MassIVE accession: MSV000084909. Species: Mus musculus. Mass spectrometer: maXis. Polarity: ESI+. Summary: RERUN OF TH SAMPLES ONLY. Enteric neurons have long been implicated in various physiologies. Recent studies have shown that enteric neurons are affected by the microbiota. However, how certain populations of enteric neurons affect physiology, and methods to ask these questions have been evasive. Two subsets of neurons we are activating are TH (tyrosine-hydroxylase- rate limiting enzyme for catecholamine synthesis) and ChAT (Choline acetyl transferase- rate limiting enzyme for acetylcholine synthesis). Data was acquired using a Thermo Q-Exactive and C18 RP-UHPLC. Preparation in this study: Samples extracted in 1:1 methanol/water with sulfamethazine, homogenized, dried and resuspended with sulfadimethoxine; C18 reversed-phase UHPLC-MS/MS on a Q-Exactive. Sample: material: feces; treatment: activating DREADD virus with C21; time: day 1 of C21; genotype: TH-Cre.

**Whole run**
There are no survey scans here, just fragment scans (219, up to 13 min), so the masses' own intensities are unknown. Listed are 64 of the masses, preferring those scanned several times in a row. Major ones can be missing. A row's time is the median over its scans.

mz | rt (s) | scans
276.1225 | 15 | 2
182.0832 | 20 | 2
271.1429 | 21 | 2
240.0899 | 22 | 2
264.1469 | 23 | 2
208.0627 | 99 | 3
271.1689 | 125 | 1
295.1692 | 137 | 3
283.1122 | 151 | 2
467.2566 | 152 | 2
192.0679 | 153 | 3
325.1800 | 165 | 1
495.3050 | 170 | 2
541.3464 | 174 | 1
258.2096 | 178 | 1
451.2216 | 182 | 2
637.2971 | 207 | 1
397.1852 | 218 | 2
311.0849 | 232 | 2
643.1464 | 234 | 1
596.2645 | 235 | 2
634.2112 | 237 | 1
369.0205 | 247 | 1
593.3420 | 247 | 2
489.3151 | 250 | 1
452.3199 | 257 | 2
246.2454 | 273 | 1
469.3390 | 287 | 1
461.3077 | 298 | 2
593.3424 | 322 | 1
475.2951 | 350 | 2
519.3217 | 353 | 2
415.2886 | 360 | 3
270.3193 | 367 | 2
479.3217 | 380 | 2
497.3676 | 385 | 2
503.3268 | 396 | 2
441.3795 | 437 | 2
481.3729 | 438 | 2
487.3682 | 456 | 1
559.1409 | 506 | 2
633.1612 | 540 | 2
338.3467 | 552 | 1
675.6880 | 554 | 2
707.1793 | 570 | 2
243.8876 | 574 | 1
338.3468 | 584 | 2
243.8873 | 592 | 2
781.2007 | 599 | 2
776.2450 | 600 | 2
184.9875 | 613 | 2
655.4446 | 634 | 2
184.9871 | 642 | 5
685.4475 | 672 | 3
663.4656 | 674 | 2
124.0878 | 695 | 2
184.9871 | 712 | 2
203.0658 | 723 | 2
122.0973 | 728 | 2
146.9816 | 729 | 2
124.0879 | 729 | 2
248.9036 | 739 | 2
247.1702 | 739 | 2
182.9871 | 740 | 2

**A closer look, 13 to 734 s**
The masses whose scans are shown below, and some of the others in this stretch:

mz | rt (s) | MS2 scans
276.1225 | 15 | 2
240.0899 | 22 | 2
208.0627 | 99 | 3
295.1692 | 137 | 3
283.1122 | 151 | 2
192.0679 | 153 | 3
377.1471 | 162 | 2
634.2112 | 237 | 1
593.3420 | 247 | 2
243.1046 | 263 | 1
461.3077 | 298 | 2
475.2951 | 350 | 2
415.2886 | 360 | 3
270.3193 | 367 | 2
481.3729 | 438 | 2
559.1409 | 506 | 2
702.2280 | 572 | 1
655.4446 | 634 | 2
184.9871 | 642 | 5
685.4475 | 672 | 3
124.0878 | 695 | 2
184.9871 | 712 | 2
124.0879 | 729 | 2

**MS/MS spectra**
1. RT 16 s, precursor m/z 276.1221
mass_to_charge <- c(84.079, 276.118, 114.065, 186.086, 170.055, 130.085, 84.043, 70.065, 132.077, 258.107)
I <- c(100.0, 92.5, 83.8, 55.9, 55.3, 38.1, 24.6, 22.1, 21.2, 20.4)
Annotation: Best ion formula, uncertain: C15H18NO4+. The call may need more than this one scan. Confidence 0.60.
Peaks: 276.118: C15H18NO4+ (precursor) | 130.085: C6H12NO2+ | 84.079: C5H10N+ | 84.043: C4H6NO+ | 70.065: C4H8N+

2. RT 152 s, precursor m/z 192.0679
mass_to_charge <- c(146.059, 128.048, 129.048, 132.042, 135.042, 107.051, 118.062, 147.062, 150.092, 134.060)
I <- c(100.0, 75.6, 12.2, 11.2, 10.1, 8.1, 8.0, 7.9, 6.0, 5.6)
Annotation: [M+H]+ of C10H9NO3, probably (2-oxo-2,3-dihydro-1H-indol-3-yl)acetic acid, O=C(O)CC1C(O)=Nc2ccccc21. Confidence 0.87.
Possible structures for C10H9NO3 [M+H]+ (probability): (2-oxo-2,3-dihydro-1H-indol-3-yl)acetic acid, O=C(O)CC1C(O)=Nc2ccccc21 87% | other 13%
Peaks: 146.059: C9H8NO+ | 135.042: C8H7O2+ | 134.060: C8H8NO+ (piece *C1C(O)=Nc2ccccc21) | 128.048: C9H6N+

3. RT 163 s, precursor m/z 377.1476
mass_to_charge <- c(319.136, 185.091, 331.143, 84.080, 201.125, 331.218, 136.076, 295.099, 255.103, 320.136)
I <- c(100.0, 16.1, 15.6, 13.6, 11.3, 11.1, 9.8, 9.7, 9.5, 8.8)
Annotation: [M+H]+ of C17H20N4O6; best candidate, uncertain: Riboflavin, Cc1cc2nc3c(=O)[nH]c(=O)nc-3n(CC(O)C(O)C(O)CO)c2cc1C. A better scan would help confirm this. Confidence 0.54.
Possible structures for C17H20N4O6 [M+H]+ (probability): Riboflavin, Cc1cc2nc3c(=O)[nH]c(=O)nc-3n(CC(O)C(O)C(O)CO)c2cc1C 54% | other 46%
Peaks: 319.136: C15H19N4O4+ | 295.099: C12H15N4O5+ | 185.091: C8H13N2O3+ | 136.076: C8H10NO+ | 84.080: C5H10N+

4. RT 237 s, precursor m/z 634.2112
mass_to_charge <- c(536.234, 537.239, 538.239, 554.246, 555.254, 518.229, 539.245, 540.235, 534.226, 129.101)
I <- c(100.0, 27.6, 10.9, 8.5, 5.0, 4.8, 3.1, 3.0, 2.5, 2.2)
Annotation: Tentatively 3-Sulfocholyltaurine, CC(CCC(=O)NCCS(=O)(=O)O)C1CCC2C3C(O)CC4CC(OS(=O)(=O)O)CCC4(C)C3CC(O)C12C or a related isomer (C26H45NO10S2, [M+K]+). This ion alone may not settle the call. Confidence 0.51.
Peaks: 555.254: C26H44KO10+ | 536.234: C24H42NO8S2+

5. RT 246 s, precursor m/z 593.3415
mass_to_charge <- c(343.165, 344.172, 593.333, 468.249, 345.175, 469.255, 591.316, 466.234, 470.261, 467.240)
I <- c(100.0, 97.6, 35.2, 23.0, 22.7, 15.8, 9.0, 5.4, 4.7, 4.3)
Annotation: C33H45N4O6+; most likely C33H44N4O6 as [M+H]+. No structure assigned. Confidence 0.88. Class: Tetrapyrroles and derivatives.
Possible structures for C33H44N4O6 [M+H]+ (probability): CCC1=C(C)C(=O)NC1CC1=NC(=Cc2[nH]c(CC3NC(=O)C(CC)C3C)c(C)c2CCC(=O)O)C(CCC(=O)O)=C1C (in silico) 12% | CCC=C(C)C(Cc1[nH]c(C=C2N=C(CC3NC(=O)C(C)=C3CC)C(C)=C2CCC(=O)O)c(CCC(=O)O)c1C)NC=O 4% | other 84%
Peaks: 593.333: C33H45N4O6+ (precursor) | 469.255: C28H37O6+ | 467.240: C28H35O6+ | 344.172: C22H22N3O+

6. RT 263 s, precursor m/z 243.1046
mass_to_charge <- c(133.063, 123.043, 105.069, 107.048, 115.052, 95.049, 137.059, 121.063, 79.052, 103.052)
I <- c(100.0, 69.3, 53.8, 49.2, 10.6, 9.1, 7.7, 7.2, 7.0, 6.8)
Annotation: [M+H]+ of C15H14O3; best candidate, uncertain: Equol, Oc1ccc(C2COc3cc(O)ccc3C2)cc1. Confidence 0.62.
Possible structures for C15H14O3 [M+H]+ (probability): Equol, Oc1ccc(C2COc3cc(O)ccc3C2)cc1 62% | 3-(3-hydroxyphenyl)-3,4-dihydro-2H-1-benzopyran-7-ol, Oc1cccc(C2COc3cc(O)ccc3C2)c1 4% | other 34%
Peaks: 137.059: C8H9O2+ | 133.063: C9H9O+ | 123.043: C7H7O2+ | 121.063: C8H9O+ | 115.052: C9H7+ | 107.048: C7H7O+ | 105.069: C8H9+ | 103.052: C8H7+ | 95.049: C6H7O+

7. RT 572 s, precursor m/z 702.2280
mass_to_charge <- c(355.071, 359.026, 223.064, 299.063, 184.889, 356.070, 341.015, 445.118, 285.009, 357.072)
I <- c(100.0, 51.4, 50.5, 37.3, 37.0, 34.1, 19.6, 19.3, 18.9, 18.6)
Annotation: Likely siloxane background ion. Confidence 0.95.

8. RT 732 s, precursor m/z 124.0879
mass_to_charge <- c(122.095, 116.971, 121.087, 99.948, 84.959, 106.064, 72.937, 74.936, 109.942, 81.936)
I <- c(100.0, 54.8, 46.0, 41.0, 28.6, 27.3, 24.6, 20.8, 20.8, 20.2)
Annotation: Best ion formula, uncertain: C6H10N3+. A better scan would help confirm this. Some main peaks are unassigned, so the spectrum may be mixed.

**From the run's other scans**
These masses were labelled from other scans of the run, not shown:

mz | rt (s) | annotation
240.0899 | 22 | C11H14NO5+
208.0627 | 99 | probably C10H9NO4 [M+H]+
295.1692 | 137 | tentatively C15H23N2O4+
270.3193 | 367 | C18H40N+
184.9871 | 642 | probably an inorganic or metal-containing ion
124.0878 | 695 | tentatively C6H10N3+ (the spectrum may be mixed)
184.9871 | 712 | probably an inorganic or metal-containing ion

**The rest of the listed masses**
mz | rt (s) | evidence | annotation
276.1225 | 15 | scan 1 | tentatively C15H18NO4+
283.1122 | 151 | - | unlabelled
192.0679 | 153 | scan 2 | likely (2-oxo-2,3-dihydro-1H-indol-3-yl)acetic acid, C10H9NO3 [M+H]+
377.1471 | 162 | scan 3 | tentatively Riboflavin, C17H20N4O6 [M+H]+
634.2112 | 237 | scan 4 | tentatively 3-Sulfocholyltaurine or an isomer, C26H45NO10S2 [M+K]+
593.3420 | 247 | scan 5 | probably C33H44N4O6 [M+H]+
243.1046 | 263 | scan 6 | tentatively Equol, C15H14O3 [M+H]+
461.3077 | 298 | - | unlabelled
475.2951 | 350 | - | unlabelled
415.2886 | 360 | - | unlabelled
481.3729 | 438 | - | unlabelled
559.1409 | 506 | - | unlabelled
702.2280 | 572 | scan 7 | probably a siloxane background ion
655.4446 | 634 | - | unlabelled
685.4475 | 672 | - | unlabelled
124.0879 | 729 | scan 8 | tentatively C6H10N3+ (the spectrum may be mixed)